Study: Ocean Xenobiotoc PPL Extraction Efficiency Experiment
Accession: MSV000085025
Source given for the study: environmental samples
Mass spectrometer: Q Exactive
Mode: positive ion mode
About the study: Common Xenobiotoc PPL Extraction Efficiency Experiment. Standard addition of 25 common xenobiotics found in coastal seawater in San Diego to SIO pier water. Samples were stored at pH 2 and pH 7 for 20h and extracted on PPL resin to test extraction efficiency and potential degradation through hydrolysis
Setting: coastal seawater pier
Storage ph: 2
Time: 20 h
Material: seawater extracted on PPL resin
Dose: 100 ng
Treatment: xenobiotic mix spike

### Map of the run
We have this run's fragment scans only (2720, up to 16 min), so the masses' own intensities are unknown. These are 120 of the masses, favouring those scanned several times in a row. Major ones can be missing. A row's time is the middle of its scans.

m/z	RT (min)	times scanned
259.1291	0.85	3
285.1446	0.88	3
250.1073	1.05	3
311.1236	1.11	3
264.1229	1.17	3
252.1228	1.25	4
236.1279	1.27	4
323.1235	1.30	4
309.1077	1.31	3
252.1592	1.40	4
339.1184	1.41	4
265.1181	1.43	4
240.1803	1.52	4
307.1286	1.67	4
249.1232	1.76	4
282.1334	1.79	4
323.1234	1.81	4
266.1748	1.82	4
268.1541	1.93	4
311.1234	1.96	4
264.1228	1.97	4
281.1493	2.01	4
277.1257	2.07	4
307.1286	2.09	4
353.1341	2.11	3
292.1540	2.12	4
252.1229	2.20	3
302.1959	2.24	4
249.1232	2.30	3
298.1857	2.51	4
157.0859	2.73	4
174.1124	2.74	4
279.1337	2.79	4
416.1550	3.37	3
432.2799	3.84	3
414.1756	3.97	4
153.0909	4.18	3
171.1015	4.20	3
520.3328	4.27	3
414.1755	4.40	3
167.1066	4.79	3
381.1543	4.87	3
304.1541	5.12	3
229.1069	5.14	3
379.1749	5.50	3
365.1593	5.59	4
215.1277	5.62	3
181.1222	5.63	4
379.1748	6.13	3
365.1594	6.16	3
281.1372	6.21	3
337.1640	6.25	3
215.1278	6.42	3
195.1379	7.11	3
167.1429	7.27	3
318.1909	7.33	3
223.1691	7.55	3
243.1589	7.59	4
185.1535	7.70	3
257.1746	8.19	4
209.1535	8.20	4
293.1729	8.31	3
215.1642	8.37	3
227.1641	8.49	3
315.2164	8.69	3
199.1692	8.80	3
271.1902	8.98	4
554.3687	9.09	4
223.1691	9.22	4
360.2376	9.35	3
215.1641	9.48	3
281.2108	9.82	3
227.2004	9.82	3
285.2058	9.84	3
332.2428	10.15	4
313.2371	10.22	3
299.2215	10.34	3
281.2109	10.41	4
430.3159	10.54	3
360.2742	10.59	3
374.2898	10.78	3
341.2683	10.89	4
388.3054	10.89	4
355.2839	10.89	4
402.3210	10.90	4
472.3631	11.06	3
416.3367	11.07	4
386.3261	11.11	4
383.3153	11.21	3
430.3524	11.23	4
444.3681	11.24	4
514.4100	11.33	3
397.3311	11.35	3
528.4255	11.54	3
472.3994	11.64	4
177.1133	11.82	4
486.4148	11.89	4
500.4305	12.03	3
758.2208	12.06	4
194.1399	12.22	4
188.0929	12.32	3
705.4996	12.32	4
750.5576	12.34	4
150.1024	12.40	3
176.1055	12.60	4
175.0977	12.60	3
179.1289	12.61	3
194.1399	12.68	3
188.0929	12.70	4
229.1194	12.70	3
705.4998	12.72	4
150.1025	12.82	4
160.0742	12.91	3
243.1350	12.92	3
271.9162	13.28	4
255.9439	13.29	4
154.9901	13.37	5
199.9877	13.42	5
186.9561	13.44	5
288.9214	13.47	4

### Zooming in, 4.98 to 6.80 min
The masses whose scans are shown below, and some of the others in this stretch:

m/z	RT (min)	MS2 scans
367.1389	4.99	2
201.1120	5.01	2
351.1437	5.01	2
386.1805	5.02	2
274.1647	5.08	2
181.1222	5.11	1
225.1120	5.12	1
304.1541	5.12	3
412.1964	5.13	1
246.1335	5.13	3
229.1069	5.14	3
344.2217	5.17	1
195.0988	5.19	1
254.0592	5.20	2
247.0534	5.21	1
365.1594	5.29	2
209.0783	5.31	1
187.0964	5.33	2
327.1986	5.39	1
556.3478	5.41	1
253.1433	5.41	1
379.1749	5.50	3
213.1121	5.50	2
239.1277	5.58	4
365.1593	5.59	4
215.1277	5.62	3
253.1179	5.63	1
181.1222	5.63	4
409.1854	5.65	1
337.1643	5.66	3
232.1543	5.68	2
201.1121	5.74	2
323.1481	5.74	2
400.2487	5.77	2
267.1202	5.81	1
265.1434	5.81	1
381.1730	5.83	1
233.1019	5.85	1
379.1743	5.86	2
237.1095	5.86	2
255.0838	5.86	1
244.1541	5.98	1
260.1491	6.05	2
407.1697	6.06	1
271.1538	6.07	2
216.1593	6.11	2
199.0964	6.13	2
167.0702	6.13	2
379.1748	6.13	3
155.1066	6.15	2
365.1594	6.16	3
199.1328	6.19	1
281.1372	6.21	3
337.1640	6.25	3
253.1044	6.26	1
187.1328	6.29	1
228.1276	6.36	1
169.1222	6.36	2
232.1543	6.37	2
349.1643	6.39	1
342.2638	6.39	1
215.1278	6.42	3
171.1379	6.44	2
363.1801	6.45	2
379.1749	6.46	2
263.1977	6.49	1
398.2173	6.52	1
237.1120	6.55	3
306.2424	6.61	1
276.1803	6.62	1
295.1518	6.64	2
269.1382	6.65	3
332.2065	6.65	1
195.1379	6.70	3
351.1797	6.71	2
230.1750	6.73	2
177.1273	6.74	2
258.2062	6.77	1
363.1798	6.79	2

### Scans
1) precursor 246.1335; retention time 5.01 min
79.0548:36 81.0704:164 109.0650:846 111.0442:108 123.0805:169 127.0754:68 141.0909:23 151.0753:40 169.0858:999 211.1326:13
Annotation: Ion C11H20NO5+, likely [M+NH4]+ of C11H16O5; structure open. Estimated probability 0.99.
Fragment ions: 81.0704 C6H9+; 109.0650 C7H9O+; 111.0442 C6H7O2+; 127.0754 C7H11O2+; 169.0858 C9H13O3+

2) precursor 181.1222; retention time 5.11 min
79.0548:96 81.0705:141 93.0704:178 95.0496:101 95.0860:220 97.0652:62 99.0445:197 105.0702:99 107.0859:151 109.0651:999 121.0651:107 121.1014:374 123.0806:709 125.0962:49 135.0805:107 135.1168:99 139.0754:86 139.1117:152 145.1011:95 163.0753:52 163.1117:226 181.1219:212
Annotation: Ion formula C11H17O2+; adduct and structure open. Estimated probability 1.00.
Fragment ions: 79.0548 C6H7+; 81.0705 C6H9+; 93.0704 C7H9+; 95.0496 C6H7O+; 95.0860 C7H11+; 97.0652 C6H9O+; 99.0445 C5H7O2+; 105.0702 C8H9+; 107.0859 C8H11+; 109.0651 C7H9O+; 121.0651 C8H9O+; 125.0962 C8H13O+; 135.0805 C9H11O+; 135.1168 C10H15+; 139.0754 C8H11O2+; 139.1117 C9H15O+; 145.1011 C11H13+; 163.1117 C11H15O+; 181.1219 precursor

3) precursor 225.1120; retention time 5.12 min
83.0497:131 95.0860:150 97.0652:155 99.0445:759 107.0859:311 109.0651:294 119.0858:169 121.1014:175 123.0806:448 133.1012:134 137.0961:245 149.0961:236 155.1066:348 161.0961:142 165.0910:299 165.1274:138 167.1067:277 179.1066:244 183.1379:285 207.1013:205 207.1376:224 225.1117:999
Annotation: Ion formula C12H17O4+; adduct and structure open. Estimated probability 0.99.
Fragment ions: 83.0497 C5H7O+; 95.0860 C7H11+; 97.0652 C6H9O+; 99.0445 C5H7O2+; 107.0859 C8H11+; 109.0651 C7H9O+; 119.0858 C9H11+; 137.0961 C9H13O+; 149.0961 C10H13O+; 155.1066 C9H15O2+; 161.0961 C11H13O+; 165.0910 C10H13O2+; 167.1067 C10H15O2+; 179.1066 C11H15O2+; 207.1013 C12H15O3+; 225.1117 precursor

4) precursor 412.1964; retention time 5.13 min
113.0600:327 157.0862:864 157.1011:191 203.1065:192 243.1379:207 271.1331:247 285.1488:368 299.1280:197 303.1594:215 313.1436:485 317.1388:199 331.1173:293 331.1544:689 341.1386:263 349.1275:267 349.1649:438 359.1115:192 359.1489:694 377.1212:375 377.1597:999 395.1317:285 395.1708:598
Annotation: Ion C20H30NO8+, likely [M+NH4]+ of C20H26O8; structure open. Estimated probability 0.94.
Fragment ions: 113.0600 C6H9O2+; 157.0862 C8H13O3+; 157.1011 C12H13+; 203.1065 C13H15O2+; 243.1379 C16H19O2+; 271.1331 C17H19O3+; 285.1488 C18H21O3+; 299.1280 C18H19O4+; 303.1594 C18H23O4+; 313.1436 C19H21O4+; 317.1388 C18H21O5+; 331.1544 C19H23O5+; 341.1386 C20H21O5+; 349.1649 C19H25O6+; 359.1489 C20H23O6+; 377.1597 C20H25O7+; 395.1708 C20H27O8+

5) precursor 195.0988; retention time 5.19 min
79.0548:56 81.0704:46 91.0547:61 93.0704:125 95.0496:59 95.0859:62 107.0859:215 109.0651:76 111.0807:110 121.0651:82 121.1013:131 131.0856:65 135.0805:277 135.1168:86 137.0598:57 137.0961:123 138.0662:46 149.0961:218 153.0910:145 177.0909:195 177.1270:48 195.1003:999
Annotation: Ion formula probably C9H16NaO3+. Estimated probability 0.59.
Fragment ions: 79.0548 C6H7+; 81.0704 C6H9+; 91.0547 C7H7+; 93.0704 C7H9+; 95.0496 C6H7O+; 95.0859 C7H11+; 107.0859 C8H11+; 109.0651 C7H9O+; 111.0807 C7H11O+; 121.0651 C8H9O+; 135.0805 C9H11O+; 137.0961 C9H13O+; 153.0910 C9H13O2+; 195.1003 precursor

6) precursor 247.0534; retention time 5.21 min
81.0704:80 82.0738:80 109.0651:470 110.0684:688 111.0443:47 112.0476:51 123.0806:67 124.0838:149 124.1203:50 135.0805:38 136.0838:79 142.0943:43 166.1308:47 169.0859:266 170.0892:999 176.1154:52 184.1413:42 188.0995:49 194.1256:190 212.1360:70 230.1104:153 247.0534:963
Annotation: Low-mass fragments fit 109.0651 C7H9O+, 81.0704 C6H9+. No formula scored well. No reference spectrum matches.

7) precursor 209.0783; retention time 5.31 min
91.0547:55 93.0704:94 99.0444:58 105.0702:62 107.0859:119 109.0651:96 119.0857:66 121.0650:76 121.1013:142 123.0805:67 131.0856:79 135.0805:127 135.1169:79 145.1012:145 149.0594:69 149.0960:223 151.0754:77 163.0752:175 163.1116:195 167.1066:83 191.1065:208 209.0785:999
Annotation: Ion formula probably C9H14NaO4+. Estimated probability 0.68.
Fragment ions: 91.0547 C7H7+; 93.0704 C7H9+; 99.0444 C5H7O2+; 105.0702 C8H9+; 107.0859 C8H11+; 109.0651 C7H9O+; 121.0650 C8H9O+; 135.0805 C9H11O+; 149.0594 C9H9O2+; 151.0754 C9H11O2+; 209.0785 precursor

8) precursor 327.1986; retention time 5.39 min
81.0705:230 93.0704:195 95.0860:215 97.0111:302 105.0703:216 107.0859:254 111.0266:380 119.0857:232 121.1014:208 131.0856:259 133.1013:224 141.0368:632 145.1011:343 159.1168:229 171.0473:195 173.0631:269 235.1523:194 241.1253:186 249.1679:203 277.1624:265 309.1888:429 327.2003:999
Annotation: Ion formula C18H31O3S+; adduct and structure open. A better scan would help confirm this. Estimated probability 0.93.
Fragment ions: 81.0705 C6H9+; 93.0704 C7H9+; 95.0860 C7H11+; 97.0111 C5H5S+; 105.0703 C8H9+; 107.0859 C8H11+; 111.0266 C6H7S+; 119.0857 C9H11+; 131.0856 C10H11+; 141.0368 C7H9OS+; 145.1011 C11H13+; 159.1168 C12H15+; 171.0473 C8H11O2S+; 173.0631 C8H13O2S+; 235.1523 C15H23S+; 241.1253 C13H21O2S+; 249.1679 C16H25S+; 277.1624 C17H25OS+; 309.1888 C18H29O2S+; 327.2003 precursor

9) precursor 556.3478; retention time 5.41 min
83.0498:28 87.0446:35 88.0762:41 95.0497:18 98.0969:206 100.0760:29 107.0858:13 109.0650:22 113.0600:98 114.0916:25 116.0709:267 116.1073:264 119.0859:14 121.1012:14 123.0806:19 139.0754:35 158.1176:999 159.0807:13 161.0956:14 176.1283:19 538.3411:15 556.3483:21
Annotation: Ion C29H50NO9+, likely [M+H]+ of C29H49NO9; structure open. Estimated probability 0.98. Class: Organooxygen compounds.
Structure candidates for C29H49NO9 [M+H]+, most likely first: CCC1OC(=O)C(C)C(O)C(C)C(OC2OC(C)CC(N(C)C)C2O)C2(C)CC(C)C3(OC1(C)C=C3CO)O2, p=20%; CCC1OOC(=O)C(C)C(O)C(C)C(OC2OC(C)CC(N(C)C)C2O)C2(C)CC(C)C3(OC1(C)C=C3C)O2, p=4%; CCC1OC(=O)C(C)C(=O)C(C)C(OC2OC(C)CC(N(C)C)C2O)C2(C)CC(C)C3(O2)OC1(C)C(O)C3C (in silico), p=3%; not listed, p=73%
Fragment ions: 88.0762 C4H10NO+; 98.0969 C6H12N+; 113.0600 C6H9O2+; 116.0709 C5H10NO2+; 116.1073 C6H14NO+; 158.1176 C8H16NO2+; 556.3483 precursor

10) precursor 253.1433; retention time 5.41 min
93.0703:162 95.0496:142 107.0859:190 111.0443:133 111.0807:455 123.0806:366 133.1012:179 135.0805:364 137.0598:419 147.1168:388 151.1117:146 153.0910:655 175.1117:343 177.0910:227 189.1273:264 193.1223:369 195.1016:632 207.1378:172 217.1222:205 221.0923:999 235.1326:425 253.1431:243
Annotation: Ion formula C14H21O4+; adduct and structure open. Estimated probability 0.99.
Fragment ions: 93.0703 C7H9+; 95.0496 C6H7O+; 107.0859 C8H11+; 111.0443 C6H7O2+; 111.0807 C7H11O+; 135.0805 C9H11O+; 137.0598 C8H9O2+; 147.1168 C11H15+; 151.1117 C10H15O+; 153.0910 C9H13O2+; 175.1117 C12H15O+; 177.0910 C11H13O2+; 189.1273 C13H17O+; 193.1223 C12H17O2+; 195.1016 C11H15O3+; 207.1378 C13H19O2+; 217.1222 C14H17O2+; 235.1326 C14H19O3+; 253.1431 precursor

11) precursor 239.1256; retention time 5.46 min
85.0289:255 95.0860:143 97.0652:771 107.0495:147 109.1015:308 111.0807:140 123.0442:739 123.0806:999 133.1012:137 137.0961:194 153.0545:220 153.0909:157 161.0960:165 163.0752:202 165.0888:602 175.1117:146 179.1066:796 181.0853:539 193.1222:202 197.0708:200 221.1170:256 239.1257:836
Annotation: Ion formula probably C11H20NaO4+. Another ion of the same compound would help confirm this. Estimated probability 0.88.
Fragment ions: 85.0289 C4H5O2+; 95.0860 C7H11+; 97.0652 C6H9O+; 107.0495 C7H7O+; 109.1015 C8H13+; 111.0807 C7H11O+; 123.0442 C7H7O2+; 137.0961 C9H13O+; 153.0909 C9H13O2+; 161.0960 C11H13O+; 165.0888 C8H14NaO2+; 179.1066 C11H15O2+; 239.1257 precursor

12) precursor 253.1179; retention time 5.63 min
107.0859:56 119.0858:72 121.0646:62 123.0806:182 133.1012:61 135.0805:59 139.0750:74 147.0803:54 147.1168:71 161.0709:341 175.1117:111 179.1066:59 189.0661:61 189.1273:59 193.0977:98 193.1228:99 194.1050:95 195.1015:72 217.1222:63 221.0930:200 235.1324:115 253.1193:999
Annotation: Ion C12H17N2O4+, likely [M+H]+ of C12H16N2O4; structure open. Estimated probability 0.78.
Fragment ions: 107.0859 C8H11+; 119.0858 C9H11+; 121.0646 C8H9O+; 135.0805 C9H11O+; 139.0750 C8H11O2+; 147.0803 C10H11O+; 147.1168 C11H15+; 161.0709 C9H9N2O+; 179.1066 C11H15O2+; 189.0661 C10H9N2O2+; 193.0977 C10H13N2O2+; 194.1050 C10H14N2O2+•; 195.1015 C11H15O3+; 221.0930 C11H13N2O3+; 253.1193 precursor

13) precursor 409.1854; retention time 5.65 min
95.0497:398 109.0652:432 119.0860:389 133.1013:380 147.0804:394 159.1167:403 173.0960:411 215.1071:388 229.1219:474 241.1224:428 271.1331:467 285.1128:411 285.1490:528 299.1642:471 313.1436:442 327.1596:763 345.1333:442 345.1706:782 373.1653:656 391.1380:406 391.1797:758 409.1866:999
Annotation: Ion C21H29O8+, likely [M+H]+ of C21H28O8; structure open. Estimated probability 0.90.
Fragment ions: 95.0497 C6H7O+; 109.0652 C7H9O+; 119.0860 C9H11+; 147.0804 C10H11O+; 159.1167 C12H15+; 173.0960 C12H13O+; 215.1071 C14H15O2+; 229.1219 C15H17O2+; 241.1224 C16H17O2+; 271.1331 C17H19O3+; 285.1490 C18H21O3+; 299.1642 C19H23O3+; 313.1436 C19H21O4+; 327.1596 C20H23O4+; 345.1333 C19H21O6+; 345.1706 C20H25O5+; 373.1653 C21H25O6+; 409.1866 precursor

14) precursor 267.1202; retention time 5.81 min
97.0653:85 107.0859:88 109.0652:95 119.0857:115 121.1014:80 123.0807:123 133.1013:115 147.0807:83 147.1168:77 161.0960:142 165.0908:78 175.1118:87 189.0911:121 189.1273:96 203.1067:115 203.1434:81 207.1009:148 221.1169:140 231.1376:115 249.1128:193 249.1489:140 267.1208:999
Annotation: Ion formula C12H20NaO5+; adduct and structure open. Another ion of the same compound would help confirm this. Estimated probability 0.98.
Fragment ions: 97.0653 C6H9O+; 107.0859 C8H11+; 109.0652 C7H9O+; 119.0857 C9H11+; 147.0807 C10H11O+; 147.1168 C11H15+; 161.0960 C11H13O+; 165.0908 C10H13O2+; 175.1118 C12H15O+; 189.0911 C12H13O2+; 267.1208 precursor

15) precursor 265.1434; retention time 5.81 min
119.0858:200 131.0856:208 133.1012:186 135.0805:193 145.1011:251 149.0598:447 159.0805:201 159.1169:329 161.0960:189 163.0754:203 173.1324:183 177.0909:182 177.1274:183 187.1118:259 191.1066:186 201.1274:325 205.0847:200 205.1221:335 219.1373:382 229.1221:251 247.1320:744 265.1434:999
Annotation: Ion formula C15H21O4+; adduct and structure open. Estimated probability 1.00.
Structure candidates for C15H22O5 [M+H-H2O]+, most likely first: artemisinin, CC1CCC2C(C)C(=O)OC3OC4(C)CCC1C32OO4, p=17%; not listed, p=83%
Fragment ions: 119.0858 C9H11+; 131.0856 C10H11+; 135.0805 C9H11O+; 145.1011 C11H13+; 149.0598 C9H9O2+; 159.0805 C11H11O+; 159.1169 C12H15+; 161.0960 C11H13O+; 163.0754 C10H11O2+; 173.1324 C13H17+; 177.0909 C11H13O2+; 177.1274 C12H17O+; 187.1118 C13H15O+; 191.1066 C12H15O2+; 201.1274 C14H17O+; 205.1221 C13H17O2+; 229.1221 C15H17O2+; 265.1434 precursor

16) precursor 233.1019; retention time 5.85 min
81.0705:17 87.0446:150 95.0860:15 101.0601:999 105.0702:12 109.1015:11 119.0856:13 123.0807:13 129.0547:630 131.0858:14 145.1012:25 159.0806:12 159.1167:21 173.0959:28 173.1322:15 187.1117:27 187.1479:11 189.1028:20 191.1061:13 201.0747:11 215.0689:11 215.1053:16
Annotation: Ion C10H17O6+, likely [M+H]+ of C10H16O6; structure open. Estimated probability 0.77.
Structure candidates for C10H16O6 [M+H]+, most likely first: 1-O-methyl 5-O-(propanoyloxymethyl) pentanedioate, CCC(=O)OCOC(=O)CCCC(=O)OC, p=5%; (3-methoxy-3-oxopropyl) 2-formyloxypentanoate, CCCC(OC=O)C(=O)OCCC(=O)OC, p=5%; 5-O-(1,3-dioxan-5-yl) 1-O-methyl pentanedioate, COC(=O)CCCC(=O)OC1COCOC1, p=3%; not listed, p=87%
Fragment ions: 87.0446 C4H7O2+; 101.0601 C5H9O2+; 129.0547 C6H9O3+

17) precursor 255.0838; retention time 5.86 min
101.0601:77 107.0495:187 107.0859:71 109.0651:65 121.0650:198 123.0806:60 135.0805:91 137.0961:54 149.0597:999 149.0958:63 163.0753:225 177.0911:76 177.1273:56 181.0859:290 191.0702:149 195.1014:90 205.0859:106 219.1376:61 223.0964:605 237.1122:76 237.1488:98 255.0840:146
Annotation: Elutes with scan 16, and together they fit one molecule, C10H16O6, as [M+H]+ there and [M+Na]+ here. That would make the ion C10H16NaO6+.
Fragment ions: 101.0601 C5H9O2+; 107.0495 C7H7O+; 107.0859 C8H11+; 109.0651 C7H9O+; 121.0650 C8H9O+; 135.0805 C9H11O+; 137.0961 C9H13O+; 149.0597 C9H9O2+; 163.0753 C10H11O2+; 181.0859 C10H13O3+; 255.0840 precursor

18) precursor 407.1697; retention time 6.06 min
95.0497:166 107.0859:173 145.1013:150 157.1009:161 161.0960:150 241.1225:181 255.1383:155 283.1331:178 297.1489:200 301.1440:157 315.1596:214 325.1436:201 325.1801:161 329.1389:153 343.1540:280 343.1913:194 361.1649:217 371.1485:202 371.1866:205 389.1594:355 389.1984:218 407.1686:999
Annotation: Ion C21H27O8+, likely [M+H]+ of C21H26O8; structure open. A better scan would help confirm this. Estimated probability 0.81.
Fragment ions: 95.0497 C6H7O+; 107.0859 C8H11+; 145.1013 C11H13+; 157.1009 C12H13+; 161.0960 C11H13O+; 241.1225 C16H17O2+; 255.1383 C17H19O2+; 283.1331 C18H19O3+; 297.1489 C19H21O3+; 301.1440 C18H21O4+; 315.1596 C19H23O4+; 325.1436 C20H21O4+; 329.1389 C19H21O5+; 343.1540 C20H23O5+; 361.1649 C20H25O6+; 389.1594 C21H25O7+; 407.1686 precursor

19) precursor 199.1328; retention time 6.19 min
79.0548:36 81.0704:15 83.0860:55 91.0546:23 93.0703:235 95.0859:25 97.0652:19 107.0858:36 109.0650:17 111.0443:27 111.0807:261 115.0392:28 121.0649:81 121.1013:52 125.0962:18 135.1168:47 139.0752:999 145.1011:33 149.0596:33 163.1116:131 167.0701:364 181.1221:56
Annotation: Ion C11H19O3+, likely [M+H]+ of C11H18O3; structure open. Estimated probability 0.79.
Fragment ions: 83.0860 C6H11+; 93.0703 C7H9+; 111.0807 C7H11O+; 121.0649 C8H9O+; 135.1168 C10H15+; 139.0752 C8H11O2+; 163.1116 C11H15O+; 181.1221 C11H17O2+

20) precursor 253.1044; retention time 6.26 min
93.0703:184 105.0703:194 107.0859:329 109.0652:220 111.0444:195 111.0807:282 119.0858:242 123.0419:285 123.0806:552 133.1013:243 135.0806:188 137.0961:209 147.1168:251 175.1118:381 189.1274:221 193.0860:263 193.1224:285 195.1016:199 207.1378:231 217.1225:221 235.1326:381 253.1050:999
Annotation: Ion formula probably C11H18NaO5+. Estimated probability 0.65.
Fragment ions: 93.0703 C7H9+; 105.0703 C8H9+; 107.0859 C8H11+; 109.0652 C7H9O+; 111.0444 C6H7O2+; 111.0807 C7H11O+; 119.0858 C9H11+; 123.0419 C5H8NaO2+; 135.0806 C9H11O+; 137.0961 C9H13O+; 193.0860 C11H13O3+; 195.1016 C11H15O3+; 253.1050 precursor

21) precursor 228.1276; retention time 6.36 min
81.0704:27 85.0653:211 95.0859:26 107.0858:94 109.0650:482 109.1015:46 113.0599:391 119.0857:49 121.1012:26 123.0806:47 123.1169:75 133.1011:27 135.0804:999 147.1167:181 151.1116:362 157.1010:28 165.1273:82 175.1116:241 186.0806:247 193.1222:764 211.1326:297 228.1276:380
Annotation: Ion formula C9H18N5S+; adduct and structure open. A better scan would help confirm this. Some main peaks are unassigned, so the spectrum may be mixed.

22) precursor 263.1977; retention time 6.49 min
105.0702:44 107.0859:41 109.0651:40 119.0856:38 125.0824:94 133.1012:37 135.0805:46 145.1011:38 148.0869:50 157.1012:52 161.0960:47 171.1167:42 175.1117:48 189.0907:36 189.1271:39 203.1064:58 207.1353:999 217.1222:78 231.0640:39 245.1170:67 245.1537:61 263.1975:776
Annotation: Ion C13H23N6+, likely [M+H]+ of C13H22N6; structure open. Estimated probability 0.86. Class: Triazines. A better scan would help confirm this.
Structure candidates for C13H22N6 [M+H]+, most likely first: CC(C)(C)Nc1nc(NC2CC2)nc(NC2CC2)n1 (in silico), p=13%; not listed, p=87%
Fragment ions: 105.0702 C8H9+; 107.0859 C8H11+; 125.0824 C5H9N4+; 148.0869 C8H10N3+; 207.1353 C9H15N6+; 263.1975 precursor

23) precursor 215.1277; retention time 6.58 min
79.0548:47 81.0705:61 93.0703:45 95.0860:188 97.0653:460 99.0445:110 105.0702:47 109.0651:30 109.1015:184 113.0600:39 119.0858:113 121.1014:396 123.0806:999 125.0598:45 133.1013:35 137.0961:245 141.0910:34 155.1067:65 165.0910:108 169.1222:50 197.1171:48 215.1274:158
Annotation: Ion C11H19O4+, likely [M+H]+ of C11H18O4; structure open. Estimated probability 0.73.
Structure candidates for C11H18O4 [M+H]+, most likely first: COC1OC2(C)CC3CCCCC31OO2, p=23%; COC(=O)CC1CC2(CCCCC2)OO1 (in silico), p=3%; not listed, p=74%
Fragment ions: 79.0548 C6H7+; 81.0705 C6H9+; 93.0703 C7H9+; 95.0860 C7H11+; 97.0653 C6H9O+; 99.0445 C5H7O2+; 105.0702 C8H9+; 109.1015 C8H13+; 119.0858 C9H11+; 125.0598 C7H9O2+; 137.0961 C9H13O+; 155.1067 C9H15O2+; 165.0910 C10H13O2+; 169.1222 C10H17O2+; 197.1171 C11H17O3+; 215.1274 precursor

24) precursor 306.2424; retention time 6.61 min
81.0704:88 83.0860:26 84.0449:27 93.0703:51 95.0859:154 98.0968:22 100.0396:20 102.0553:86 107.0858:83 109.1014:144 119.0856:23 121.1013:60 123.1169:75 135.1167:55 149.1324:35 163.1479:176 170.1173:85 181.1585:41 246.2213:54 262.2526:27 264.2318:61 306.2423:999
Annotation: Ion formula C19H32NO2+; adduct and structure open. Estimated probability 0.99.
Fragment ions: 81.0704 C6H9+; 83.0860 C6H11+; 84.0449 C4H6NO+; 93.0703 C7H9+; 95.0859 C7H11+; 98.0968 C6H12N+; 100.0396 C4H6NO2+; 102.0553 C4H8NO2+; 107.0858 C8H11+; 109.1014 C8H13+; 119.0856 C9H11+; 123.1169 C9H15+; 135.1167 C10H15+; 149.1324 C11H17+; 163.1479 C12H19+; 170.1173 C9H16NO2+; 181.1585 C12H21O+; 246.2213 C17H28N+; 262.2526 C18H32N+; 306.2423 precursor

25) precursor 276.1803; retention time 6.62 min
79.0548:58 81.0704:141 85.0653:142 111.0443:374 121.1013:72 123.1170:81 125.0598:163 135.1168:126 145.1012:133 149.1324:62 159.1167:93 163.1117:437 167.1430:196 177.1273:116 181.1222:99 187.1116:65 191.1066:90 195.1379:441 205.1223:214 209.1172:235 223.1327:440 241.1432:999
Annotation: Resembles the [M+NH4]+ spectrum of 4-Oxododecanedioic acid (O=C(O)CCCCCCCC(=O)CCC(=O)O, m/z 262.1649); the precursor differs by +CH2. Likely C13H22O5, observed as [M+NH4]+. The link is tentative.
Fragment ions: 79.0548 C6H7+; 85.0653 C5H9O+; 111.0443 C6H7O2+; 123.1170 C9H15+; 125.0598 C7H9O2+; 135.1168 C10H15+; 145.1012 C11H13+; 149.1324 C11H17+; 159.1167 C12H15+; 163.1117 C11H15O+; 167.1430 C11H19O+; 177.1273 C12H17O+; 181.1222 C11H17O2+; 187.1116 C13H15O+; 191.1066 C12H15O2+; 195.1379 C12H19O2+; 205.1223 C13H17O2+; 209.1172 C12H17O3+; 223.1327 C13H19O3+; 241.1432 C13H21O4+

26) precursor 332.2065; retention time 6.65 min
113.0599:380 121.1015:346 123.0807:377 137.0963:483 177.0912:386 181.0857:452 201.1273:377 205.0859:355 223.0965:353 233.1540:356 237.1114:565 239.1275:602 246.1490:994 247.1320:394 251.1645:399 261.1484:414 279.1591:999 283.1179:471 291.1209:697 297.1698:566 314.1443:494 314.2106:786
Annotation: Ion formula probably C16H30NO6+. Estimated probability 0.60.
Fragment ions: 113.0599 C6H9O2+; 137.0963 C9H13O+; 177.0912 C11H13O2+; 181.0857 C10H13O3+; 201.1273 C14H17O+; 233.1540 C15H21O2+; 239.1275 C13H19O4+; 246.1490 C15H20NO2+; 251.1645 C15H23O3+; 261.1484 C16H21O3+; 279.1591 C16H23O4+; 297.1698 C16H25O5+

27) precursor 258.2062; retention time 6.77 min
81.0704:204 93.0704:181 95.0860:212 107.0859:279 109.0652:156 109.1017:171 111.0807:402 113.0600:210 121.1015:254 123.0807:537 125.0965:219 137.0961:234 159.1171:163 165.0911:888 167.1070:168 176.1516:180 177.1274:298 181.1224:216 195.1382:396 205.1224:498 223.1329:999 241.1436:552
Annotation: Ion C14H28NO3+, likely [M+NH4]+ of C14H24O3; structure open. Estimated probability 0.74.
Fragment ions: 81.0704 C6H9+; 93.0704 C7H9+; 95.0860 C7H11+; 107.0859 C8H11+; 109.0652 C7H9O+; 109.1017 C8H13+; 111.0807 C7H11O+; 113.0600 C6H9O2+; 125.0965 C8H13O+; 137.0961 C9H13O+; 159.1171 C12H15+; 177.1274 C12H17O+; 181.1224 C11H17O2+; 195.1382 C12H19O2+

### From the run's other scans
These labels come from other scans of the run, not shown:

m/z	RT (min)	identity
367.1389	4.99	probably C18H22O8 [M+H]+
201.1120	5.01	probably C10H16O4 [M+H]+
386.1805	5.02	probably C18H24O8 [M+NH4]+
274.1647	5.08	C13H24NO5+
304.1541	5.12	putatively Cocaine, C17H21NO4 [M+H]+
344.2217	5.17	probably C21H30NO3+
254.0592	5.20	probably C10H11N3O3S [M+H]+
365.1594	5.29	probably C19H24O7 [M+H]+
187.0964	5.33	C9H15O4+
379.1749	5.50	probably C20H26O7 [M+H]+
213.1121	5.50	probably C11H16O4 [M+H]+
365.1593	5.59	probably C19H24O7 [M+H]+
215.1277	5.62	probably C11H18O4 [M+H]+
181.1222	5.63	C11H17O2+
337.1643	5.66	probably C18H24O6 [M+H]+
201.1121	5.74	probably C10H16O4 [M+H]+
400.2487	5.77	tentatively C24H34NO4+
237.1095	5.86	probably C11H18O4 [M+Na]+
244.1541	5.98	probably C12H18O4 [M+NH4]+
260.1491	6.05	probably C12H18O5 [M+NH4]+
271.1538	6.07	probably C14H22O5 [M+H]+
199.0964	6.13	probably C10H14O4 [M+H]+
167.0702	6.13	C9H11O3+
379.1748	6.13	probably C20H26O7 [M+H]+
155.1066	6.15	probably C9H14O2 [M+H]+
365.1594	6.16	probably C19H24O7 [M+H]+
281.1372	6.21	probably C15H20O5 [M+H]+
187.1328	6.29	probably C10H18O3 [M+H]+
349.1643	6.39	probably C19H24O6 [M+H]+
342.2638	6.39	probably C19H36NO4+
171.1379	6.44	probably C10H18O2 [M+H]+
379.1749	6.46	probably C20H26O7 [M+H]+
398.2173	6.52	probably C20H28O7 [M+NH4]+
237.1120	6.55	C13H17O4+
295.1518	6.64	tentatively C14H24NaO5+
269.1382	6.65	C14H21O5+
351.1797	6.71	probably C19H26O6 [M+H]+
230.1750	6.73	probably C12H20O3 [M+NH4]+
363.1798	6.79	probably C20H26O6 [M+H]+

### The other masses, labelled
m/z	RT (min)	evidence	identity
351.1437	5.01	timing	probably [M+H-H2O]+ of the molecule that gives 386.1805 (C18H24O8)
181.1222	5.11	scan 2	C11H17O2+
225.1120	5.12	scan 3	C12H17O4+
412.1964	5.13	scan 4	probably C20H26O8 [M+NH4]+
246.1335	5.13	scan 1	probably C11H16O5 [M+NH4]+
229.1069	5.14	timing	probably [M+H]+ of the molecule that gives 246.1335 (C11H16O5)
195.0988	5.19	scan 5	tentatively C9H16NaO3+
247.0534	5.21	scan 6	not assigned
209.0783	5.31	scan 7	tentatively C9H14NaO4+
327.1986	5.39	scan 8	probably C18H31O3S+
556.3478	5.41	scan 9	probably C29H49NO9 [M+H]+
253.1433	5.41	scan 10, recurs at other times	C14H21O4+ (perhaps background, or a peak's tail)
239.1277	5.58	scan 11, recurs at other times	tentatively C11H20NaO4+ (perhaps background, or a peak's tail)
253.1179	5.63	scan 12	probably C12H16N2O4 [M+H]+
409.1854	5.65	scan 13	probably C21H28O8 [M+H]+
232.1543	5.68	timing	probably [M+NH4]+ of the molecule that gives 215.1277 (C11H18O4)
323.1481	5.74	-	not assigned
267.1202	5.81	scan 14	probably C12H20NaO5+
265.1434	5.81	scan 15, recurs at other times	C15H21O4+ (perhaps background, or a peak's tail)
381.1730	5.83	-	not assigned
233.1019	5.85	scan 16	probably C10H16O6 [M+H]+
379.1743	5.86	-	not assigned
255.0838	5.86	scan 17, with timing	probably [M+Na]+ of the molecule that gives 233.1019 (C10H16O6)
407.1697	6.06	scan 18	probably C21H26O8 [M+H]+
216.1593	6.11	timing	probably [M+NH4]+ of the molecule that gives 199.1328 (C11H18O3)
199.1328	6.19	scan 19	probably C11H18O3 [M+H]+
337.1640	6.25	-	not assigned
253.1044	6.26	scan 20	tentatively C11H18NaO5+
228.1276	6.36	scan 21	probably C9H18N5S+ (the spectrum may be mixed)
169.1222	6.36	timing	probably [M+H-H2O]+ of the molecule that gives 187.1328 (C10H18O3)
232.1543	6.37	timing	probably [M+NH4]+ of the molecule that gives 215.1278 (C11H18O4)
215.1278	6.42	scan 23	probably C11H18O4 [M+H]+
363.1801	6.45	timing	probably [M+H-H2O]+ of the molecule that gives 398.2173 (C20H28O7)
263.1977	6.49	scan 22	probably C13H22N6 [M+H]+
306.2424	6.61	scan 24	C19H32NO2+
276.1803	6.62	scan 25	probably C13H22O5 [M+NH4]+
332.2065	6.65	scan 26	tentatively C16H30NO6+
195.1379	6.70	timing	probably [M+H-H2O]+ of the molecule that gives 230.1750 (C12H20O3)
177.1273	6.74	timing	probably [M+H-2H2O]+ of the molecule that gives 230.1750 (C12H20O3)
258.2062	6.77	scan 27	probably C14H24O3 [M+NH4]+

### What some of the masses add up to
- At 5.02 min, 2 masses probably come from one molecule, C18H24O8: 386.1805 [M+NH4]+ and 351.1437 [M+H-H2O]+.
- At 5.13 min, 2 masses probably come from one molecule, C11H16O5: 246.1335 [M+NH4]+ and 229.1069 [M+H]+.
- At 5.62 min, 2 masses probably come from one molecule, C11H18O4: 215.1277 [M+H]+ and 232.1543 [M+NH4]+.
- At 5.85 min, 2 masses probably come from one molecule, C10H16O6: 233.1019 [M+H]+ and 255.0838 [M+Na]+.
- At 6.19 min, 2 masses probably come from one molecule, C11H18O3: 199.1328 [M+H]+ and 216.1593 [M+NH4]+.
- At 6.29 min, 2 masses probably come from one molecule, C10H18O3: 187.1328 [M+H]+ and 169.1222 [M+H-H2O]+.
- At 6.42 min, 2 masses probably come from one molecule, C11H18O4: 215.1278 [M+H]+ and 232.1543 [M+NH4]+.
- At 6.52 min, 2 masses probably come from one molecule, C20H28O7: 398.2173 [M+NH4]+ and 363.1801 [M+H-H2O]+.
- At 6.73 min, 3 masses probably come from one molecule, C12H20O3: 230.1750 [M+NH4]+, 195.1379 [M+H-H2O]+ and 177.1273 [M+H-2H2O]+.